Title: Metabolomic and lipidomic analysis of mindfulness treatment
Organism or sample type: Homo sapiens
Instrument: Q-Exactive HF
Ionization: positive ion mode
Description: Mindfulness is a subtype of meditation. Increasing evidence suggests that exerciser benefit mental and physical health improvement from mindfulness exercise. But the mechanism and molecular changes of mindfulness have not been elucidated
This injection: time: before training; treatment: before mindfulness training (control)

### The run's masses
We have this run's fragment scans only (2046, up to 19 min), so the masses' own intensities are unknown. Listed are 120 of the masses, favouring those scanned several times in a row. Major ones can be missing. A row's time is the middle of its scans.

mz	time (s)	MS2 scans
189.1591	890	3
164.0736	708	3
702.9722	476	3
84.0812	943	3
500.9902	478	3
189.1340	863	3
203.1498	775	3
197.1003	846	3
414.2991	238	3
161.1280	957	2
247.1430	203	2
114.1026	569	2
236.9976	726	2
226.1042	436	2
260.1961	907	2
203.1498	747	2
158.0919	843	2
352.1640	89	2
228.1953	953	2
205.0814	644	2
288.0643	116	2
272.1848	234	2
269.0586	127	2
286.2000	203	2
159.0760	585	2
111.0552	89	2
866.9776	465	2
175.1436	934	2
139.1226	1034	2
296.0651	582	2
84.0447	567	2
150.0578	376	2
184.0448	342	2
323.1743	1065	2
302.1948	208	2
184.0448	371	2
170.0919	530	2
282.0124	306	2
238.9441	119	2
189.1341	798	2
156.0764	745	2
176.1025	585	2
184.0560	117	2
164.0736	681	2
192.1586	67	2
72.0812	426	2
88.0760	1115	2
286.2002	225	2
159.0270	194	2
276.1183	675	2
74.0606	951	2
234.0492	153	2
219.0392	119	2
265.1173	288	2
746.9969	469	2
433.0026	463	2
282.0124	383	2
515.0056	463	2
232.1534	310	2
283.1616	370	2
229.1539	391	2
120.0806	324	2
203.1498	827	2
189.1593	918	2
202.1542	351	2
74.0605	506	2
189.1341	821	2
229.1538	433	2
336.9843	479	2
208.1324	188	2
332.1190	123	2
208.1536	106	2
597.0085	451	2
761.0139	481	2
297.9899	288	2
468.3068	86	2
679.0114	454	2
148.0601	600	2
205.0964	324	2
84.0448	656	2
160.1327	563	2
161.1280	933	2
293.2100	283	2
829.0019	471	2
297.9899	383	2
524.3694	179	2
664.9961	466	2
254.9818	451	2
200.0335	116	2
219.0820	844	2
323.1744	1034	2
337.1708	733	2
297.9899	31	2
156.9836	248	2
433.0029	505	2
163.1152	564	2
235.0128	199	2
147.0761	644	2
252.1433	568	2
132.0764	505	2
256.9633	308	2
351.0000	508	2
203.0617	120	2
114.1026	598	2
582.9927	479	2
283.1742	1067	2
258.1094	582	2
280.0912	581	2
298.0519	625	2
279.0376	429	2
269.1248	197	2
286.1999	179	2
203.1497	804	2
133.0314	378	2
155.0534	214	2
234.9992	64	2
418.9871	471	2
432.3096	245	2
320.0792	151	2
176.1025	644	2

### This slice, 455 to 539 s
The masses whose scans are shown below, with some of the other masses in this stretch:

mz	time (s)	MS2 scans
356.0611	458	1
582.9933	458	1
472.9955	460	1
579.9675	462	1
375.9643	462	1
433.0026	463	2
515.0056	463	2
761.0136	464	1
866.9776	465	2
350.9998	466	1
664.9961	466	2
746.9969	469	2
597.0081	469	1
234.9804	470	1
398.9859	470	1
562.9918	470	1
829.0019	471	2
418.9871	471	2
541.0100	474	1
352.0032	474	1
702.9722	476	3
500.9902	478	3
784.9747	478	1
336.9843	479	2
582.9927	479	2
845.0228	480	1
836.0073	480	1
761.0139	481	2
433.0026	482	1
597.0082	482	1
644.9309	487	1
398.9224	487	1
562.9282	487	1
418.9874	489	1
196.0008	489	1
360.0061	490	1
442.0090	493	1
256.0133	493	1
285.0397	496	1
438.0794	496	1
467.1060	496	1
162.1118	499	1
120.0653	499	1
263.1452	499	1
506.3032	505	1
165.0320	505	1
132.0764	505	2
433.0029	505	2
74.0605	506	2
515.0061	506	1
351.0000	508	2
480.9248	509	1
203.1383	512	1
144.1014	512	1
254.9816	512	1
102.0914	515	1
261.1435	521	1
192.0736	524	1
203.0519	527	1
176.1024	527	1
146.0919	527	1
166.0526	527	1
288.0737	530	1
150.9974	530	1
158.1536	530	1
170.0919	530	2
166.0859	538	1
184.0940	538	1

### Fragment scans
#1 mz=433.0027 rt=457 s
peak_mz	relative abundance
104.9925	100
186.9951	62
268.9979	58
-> Likely salt cluster ion: C10H15O10Na6+. (p = 0.87)

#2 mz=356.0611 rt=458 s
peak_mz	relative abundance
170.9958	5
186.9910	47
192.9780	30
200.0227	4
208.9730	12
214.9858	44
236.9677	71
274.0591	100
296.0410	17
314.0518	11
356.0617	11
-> Mass differences fit C2H2O to 314.0518, C2H4O2 to 296.0410. Candidate ion formulas, none certain: C11H16N3NaO7P+, score 0.59. If right, neutral C11H16N3O7P, [M+Na]+. If C11H16N3NaO7P+: assigned ions: 314.0518 C9H14N3NaO6P+, 296.0410 C9H12N3NaO5P+, 274.0591 C9H13N3O5P+, 214.9858 C6H4N2O5P+, 208.9730 C5H3N2NaO4P+, 192.9780 C5H3N2NaO3P+, 186.9910 C5H4N2O4P+, 170.9958 C5H4N2O3P+. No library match.

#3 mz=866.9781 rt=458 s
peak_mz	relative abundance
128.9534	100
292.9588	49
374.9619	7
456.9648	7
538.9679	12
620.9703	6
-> Likely salt cluster ion: C16H26N2O23Na11+. (p = 0.75)

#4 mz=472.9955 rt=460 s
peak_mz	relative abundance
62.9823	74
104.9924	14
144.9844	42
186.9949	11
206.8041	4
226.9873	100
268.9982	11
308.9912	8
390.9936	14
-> Likely inorganic or metal-containing ion. (p = 0.80)

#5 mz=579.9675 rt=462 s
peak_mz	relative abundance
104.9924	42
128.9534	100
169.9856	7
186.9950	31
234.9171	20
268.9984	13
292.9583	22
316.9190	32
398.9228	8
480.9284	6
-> Likely inorganic or metal-containing ion. (p = 0.80)

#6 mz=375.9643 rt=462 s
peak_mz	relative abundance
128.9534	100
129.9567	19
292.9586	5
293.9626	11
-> Likely inorganic or metal-containing ion. (p = 0.65)

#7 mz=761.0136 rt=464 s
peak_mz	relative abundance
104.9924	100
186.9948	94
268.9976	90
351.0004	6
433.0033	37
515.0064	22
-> Likely salt cluster ion: C18H27O18Na10+. (p = 0.63)

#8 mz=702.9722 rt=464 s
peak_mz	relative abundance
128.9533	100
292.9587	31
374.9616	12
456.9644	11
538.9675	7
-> Likely salt cluster ion: C12H20N2O19Na9+. (p = 0.76)

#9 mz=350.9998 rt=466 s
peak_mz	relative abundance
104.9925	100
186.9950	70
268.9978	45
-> Likely salt cluster ion: C8H12O8Na5+. (p = 0.88)

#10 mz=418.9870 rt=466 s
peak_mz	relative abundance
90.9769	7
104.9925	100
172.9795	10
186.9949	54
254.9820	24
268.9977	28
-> Candidate ion formulas, none certain: C12H12N4O7PS2+, score 0.18. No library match.

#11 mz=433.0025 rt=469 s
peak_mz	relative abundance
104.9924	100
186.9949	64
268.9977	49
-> Likely salt cluster ion: C10H15O10Na6+. (p = 0.87)

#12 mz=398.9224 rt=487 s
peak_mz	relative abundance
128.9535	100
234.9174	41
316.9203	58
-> Likely inorganic or metal-containing ion. (p = 0.80)

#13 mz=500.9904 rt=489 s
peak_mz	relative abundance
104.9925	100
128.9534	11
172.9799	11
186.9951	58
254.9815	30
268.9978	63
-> Candidate ion formulas, none certain: C11H16N2NaO15P2+, score 0.18. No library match.

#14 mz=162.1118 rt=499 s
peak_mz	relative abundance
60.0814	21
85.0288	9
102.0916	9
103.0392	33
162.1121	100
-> The ion is C7H16NO3+. (p = 1.00).
Peak assignments:
- m/z 162.1121 C7H16NO3+ (precursor)
- m/z 103.0392 C4H7O3+ (loss of C3H9N)
- m/z 102.0916 C5H12NO+ (loss of C2H4O2)
- m/z 85.0288 C4H5O2+
- m/z 60.0814 C3H10N+

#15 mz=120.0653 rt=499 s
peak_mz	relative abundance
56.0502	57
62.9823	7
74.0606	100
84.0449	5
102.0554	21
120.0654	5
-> Ion C4H10NO3+, likely [M+H]+ of C4H9NO3; structure open. (p = 1.00).
Peak assignments:
- m/z 120.0654 C4H10NO3+ (precursor)
- m/z 102.0554 C4H8NO2+ (loss of H2O)
- m/z 84.0449 C4H6NO+ (loss of 2 H2O)
- m/z 74.0606 C3H8NO+ (loss of CH2O2)
- m/z 56.0502 C3H6N+ (loss of CH2O2 + H2O)
Candidates for C4H9NO3 [M+H]+, with the chance of each:
- threonine, CC(O)C(N)C(=O)O (0.16)
- other (0.84)

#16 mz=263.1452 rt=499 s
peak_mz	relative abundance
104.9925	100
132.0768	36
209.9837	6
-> Likely Creatine, CN(CC(=O)O)C(=N)N (C4H9N3O2, [2M+H]+). Another ion of the same compound would help confirm this. (p = 0.74).
Peak assignments:
- m/z 132.0768 C4H10N3O2+

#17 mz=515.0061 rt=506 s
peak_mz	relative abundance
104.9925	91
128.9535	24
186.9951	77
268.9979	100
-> Candidate ion formulas, none certain: C12H18N2NaO15P2+, score 0.09. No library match.

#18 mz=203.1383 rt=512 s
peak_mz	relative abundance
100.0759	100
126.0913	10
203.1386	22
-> The ion is C9H19N2O3+. (p = 1.00).
Peak assignments:
- m/z 203.1386 C9H19N2O3+ (precursor)
- m/z 126.0913 C7H12NO+ (loss of C2H7NO2)
- m/z 100.0759 C5H10NO+

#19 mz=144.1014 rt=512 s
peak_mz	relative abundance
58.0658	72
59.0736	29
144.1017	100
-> The ion is C7H14NO2+. (p = 1.00).
Peak assignments:
- m/z 144.1017 C7H14NO2+ (precursor)
- m/z 58.0658 C3H8N+ (loss of C4H6O2)

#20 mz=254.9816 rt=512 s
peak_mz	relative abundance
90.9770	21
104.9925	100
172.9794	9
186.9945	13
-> Likely salt cluster ion: C5H7O6Na4+. (p = 0.97)

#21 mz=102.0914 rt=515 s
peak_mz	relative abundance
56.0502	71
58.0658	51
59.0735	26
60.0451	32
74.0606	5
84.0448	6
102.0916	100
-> The ion is C5H12NO+. Possibly formed in the source. (p = 1.00).
Peak assignments:
- m/z 102.0916 C5H12NO+ (precursor)
- m/z 74.0606 C3H8NO+ (loss of C2H4)
- m/z 60.0451 C2H6NO+ (loss of C3H6)
- m/z 58.0658 C3H8N+ (loss of C2H4O)
- m/z 56.0502 C3H6N+ (loss of C2H6O)

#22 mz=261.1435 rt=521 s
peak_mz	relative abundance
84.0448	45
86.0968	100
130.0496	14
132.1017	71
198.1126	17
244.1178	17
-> C11H20N2O5, seen as [M+H]+. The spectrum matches gamma-Glutamylleucine, CC(C)CC(NC(=O)CCC(N)C(=O)O)C(=O)O (MSI level 2). Stereochemistry is not determined.
Peak assignments:
- m/z 244.1178 C11H18NO5+ (loss of NH3)
- m/z 198.1126 C10H16NO3+ (loss of CH5NO2)
- m/z 132.1017 C6H14NO2+
- m/z 130.0496 C5H8NO3+
- m/z 86.0968 C5H12N+
- m/z 84.0448 C4H6NO+

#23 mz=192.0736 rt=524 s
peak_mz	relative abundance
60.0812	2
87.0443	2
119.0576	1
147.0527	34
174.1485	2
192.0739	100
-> Tentatively 1-Methyl-L-histidine, Cn1cnc(CC(N)C(=O)O)c1 or a related isomer (C7H11N3O2, [M+Na]+). (p = 0.59). Class: Carboxylic acids and derivatives.
Peak assignments:
- m/z 192.0739 C7H11N3NaO2+ (precursor)
- m/z 147.0527 C6H8N2NaO+ (loss of CH3NO)
- m/z 119.0576 C5H8N2Na+ (loss of C2H3NO2)
- m/z 87.0443 C4H7O2+
- m/z 60.0812 C3H10N+
Candidates for C7H11N3O2 [M+Na]+, with the chance of each:
- 1-Methyl-L-histidine, Cn1cnc(CC(N)C(=O)O)c1 (0.29)
- 3-methylhistidine, Cn1cncc1CC(N)C(=O)O (0.05)
- other (0.66)

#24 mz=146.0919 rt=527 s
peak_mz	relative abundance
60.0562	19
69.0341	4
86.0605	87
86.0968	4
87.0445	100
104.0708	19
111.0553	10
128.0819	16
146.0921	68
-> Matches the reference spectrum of 4-guanidinobutanoic acid. Formula C5H11N3O2, ion [M+H]+, structure C(CCNC(=N)N)C(=O)O.
Peak assignments:
- m/z 146.0921 C5H12N3O2+ (precursor)
- m/z 128.0819 C5H10N3O+ (loss of H2O)
- m/z 111.0553 C5H7N2O+ (loss of H2O + NH3)
- m/z 104.0708 C4H10NO2+ (loss of CH2N2)
- m/z 87.0445 C4H7O2+ (*CCCC(=O)O)
- m/z 86.0605 C4H8NO+ (loss of CH4N2O)
- m/z 69.0341 C4H5O+ (loss of CH7N3O)

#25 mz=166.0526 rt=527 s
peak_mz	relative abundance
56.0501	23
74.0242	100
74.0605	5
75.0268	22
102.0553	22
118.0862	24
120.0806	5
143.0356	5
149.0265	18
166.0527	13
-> Neutral formula C5H11NO3S ([M+H]+); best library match Methionine sulfoxide, SMILES O=S(C)CCC(N)C(=O)O. Isomers are not excluded.
Peak assignments:
- m/z 166.0527 C5H12NO3S+ (precursor)
- m/z 149.0265 C5H9O3S+ (loss of NH3)
- m/z 102.0553 C4H8NO2+ (*CCC(N)C(=O)O)
- m/z 74.0605 C3H8NO+ (loss of C2H4O2S)
- m/z 74.0242 C2H4NO2+ (loss of C3H8OS)
- m/z 56.0501 C3H6N+

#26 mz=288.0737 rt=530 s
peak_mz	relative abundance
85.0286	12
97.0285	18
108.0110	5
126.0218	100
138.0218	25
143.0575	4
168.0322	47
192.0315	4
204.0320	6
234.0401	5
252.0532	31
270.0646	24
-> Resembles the [M+H]+ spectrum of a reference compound (O=S(=O)(O)CCNCC(O)C(O)C(O)CO, m/z 260.0798); the precursor differs by +CO. Ion C8H18NO8S+, neutral C8H17NO8S. The scaffold is a hypothesis.
Peak assignments:
- m/z 270.0646 C8H16NO7S+ (loss of H2O)
- m/z 252.0532 C8H14NO6S+ (loss of 2 H2O)
- m/z 204.0320 C7H10NO4S+
- m/z 168.0322 C4H10NO4S+
- m/z 138.0218 C3H8NO3S+
- m/z 126.0218 C2H8NO3S+
- m/z 108.0110 C2H6NO2S+
- m/z 97.0285 C5H5O2+

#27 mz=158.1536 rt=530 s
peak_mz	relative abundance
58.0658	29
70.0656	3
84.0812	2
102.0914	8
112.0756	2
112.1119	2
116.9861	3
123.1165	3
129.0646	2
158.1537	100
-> Tentatively 2,2,6,6-Tetramethyl-4-piperidinol, CC1(C)CC(O)CC(C)(C)N1 (C9H19NO, [M+H]+). (p = 0.68).
Peak assignments:
- m/z 158.1537 C9H20NO+ (precursor)
- m/z 123.1165 C9H15+ (loss of H2O + NH3)
- m/z 112.1119 C7H14N+ (loss of C2H6O)
- m/z 102.0914 C5H12NO+ (loss of C4H8)
- m/z 84.0812 C5H10N+ (loss of C4H10O)
- m/z 70.0656 C4H8N+ (loss of C5H12O)
- m/z 58.0658 C3H8N+
Candidates for C9H19NO [M+H]+, with the chance of each:
- 2,2,6,6-Tetramethyl-4-piperidinol, CC1(C)CC(O)CC(C)(C)N1 (0.68)
- other (0.32)

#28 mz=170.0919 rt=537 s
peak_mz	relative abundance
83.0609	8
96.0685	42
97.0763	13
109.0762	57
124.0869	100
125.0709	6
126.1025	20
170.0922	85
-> Ion C7H12N3O2+, likely [M+H]+ of C7H11N3O2; structure open. (p = 1.00). Class: Carboxylic acids and derivatives.
Peak assignments:
- m/z 170.0922 C7H12N3O2+ (precursor)
- m/z 126.1025 C6H12N3+ (loss of CO2)
- m/z 125.0709 C6H9N2O+ (loss of CH3NO)
- m/z 124.0869 C6H10N3+ (loss of CH2O2)
- m/z 109.0762 C6H9N2+ (loss of CH3NO2)
- m/z 97.0763 C5H9N2+ (loss of C2H3NO2)
- m/z 83.0609 C4H7N2+ (loss of C3H5NO2)
Candidates for C7H11N3O2 [M+H]+, with the chance of each:
- 3-methylhistidine, Cn1cncc1CC(N)C(=O)O (0.46)
- 1-Methyl-L-histidine, Cn1cnc(CC(N)C(=O)O)c1 (0.19)
- other (0.35)

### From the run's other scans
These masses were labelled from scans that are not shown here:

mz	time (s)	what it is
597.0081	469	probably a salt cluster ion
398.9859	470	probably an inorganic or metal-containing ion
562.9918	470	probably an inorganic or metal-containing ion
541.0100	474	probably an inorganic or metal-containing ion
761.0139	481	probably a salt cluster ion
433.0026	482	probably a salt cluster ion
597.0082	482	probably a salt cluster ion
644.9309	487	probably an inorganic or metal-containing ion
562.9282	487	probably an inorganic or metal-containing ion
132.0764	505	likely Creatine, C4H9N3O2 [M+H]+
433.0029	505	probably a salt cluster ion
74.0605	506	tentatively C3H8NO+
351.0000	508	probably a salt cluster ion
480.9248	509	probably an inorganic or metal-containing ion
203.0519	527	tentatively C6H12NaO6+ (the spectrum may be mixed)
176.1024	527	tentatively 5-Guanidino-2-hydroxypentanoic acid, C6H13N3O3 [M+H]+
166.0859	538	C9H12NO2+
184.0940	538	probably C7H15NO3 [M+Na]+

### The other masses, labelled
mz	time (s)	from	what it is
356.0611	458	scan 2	not assigned
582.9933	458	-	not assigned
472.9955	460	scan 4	probably an inorganic or metal-containing ion
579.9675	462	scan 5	probably an inorganic or metal-containing ion
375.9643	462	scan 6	probably an inorganic or metal-containing ion
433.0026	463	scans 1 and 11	probably a salt cluster ion
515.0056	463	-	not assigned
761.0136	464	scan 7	probably a salt cluster ion
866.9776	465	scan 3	probably a salt cluster ion
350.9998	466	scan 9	probably a salt cluster ion
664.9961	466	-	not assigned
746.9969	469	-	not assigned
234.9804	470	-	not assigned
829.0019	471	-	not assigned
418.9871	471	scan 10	not assigned
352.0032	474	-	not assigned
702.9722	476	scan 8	probably a salt cluster ion
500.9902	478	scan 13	not assigned
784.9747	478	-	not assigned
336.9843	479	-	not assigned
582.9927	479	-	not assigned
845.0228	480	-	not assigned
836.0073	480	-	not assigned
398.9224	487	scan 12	probably an inorganic or metal-containing ion
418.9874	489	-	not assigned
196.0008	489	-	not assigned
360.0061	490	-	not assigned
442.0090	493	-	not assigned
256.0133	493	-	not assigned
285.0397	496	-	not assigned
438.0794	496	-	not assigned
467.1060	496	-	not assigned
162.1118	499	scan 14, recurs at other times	C7H16NO3+ (perhaps background, or a peak's tail)
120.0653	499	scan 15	probably C4H9NO3 [M+H]+
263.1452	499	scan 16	likely Creatine, C4H9N3O2 [2M+H]+
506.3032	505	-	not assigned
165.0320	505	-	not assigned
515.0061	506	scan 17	not assigned
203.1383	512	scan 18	C9H19N2O3+
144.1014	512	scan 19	C7H14NO2+
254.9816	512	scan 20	probably a salt cluster ion
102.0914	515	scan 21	C5H12NO+
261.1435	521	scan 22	putatively gamma-Glutamylleucine or an isomer, C11H20N2O5 [M+H]+
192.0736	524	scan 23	tentatively 1-Methyl-L-histidine or an isomer, C7H11N3O2 [M+Na]+
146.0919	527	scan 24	putatively 4-guanidinobutanoic acid, C5H11N3O2 [M+H]+
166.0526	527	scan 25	putatively Methionine sulfoxide, C5H11NO3S [M+H]+
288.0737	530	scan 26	probably C8H17NO8S [M+H]+
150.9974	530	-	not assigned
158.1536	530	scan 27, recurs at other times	tentatively 2,2,6,6-Tetramethyl-4-piperidinol, C9H19NO [M+H]+, usually a lab contaminant (perhaps background, or a peak's tail)
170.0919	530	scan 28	probably C7H11N3O2 [M+H]+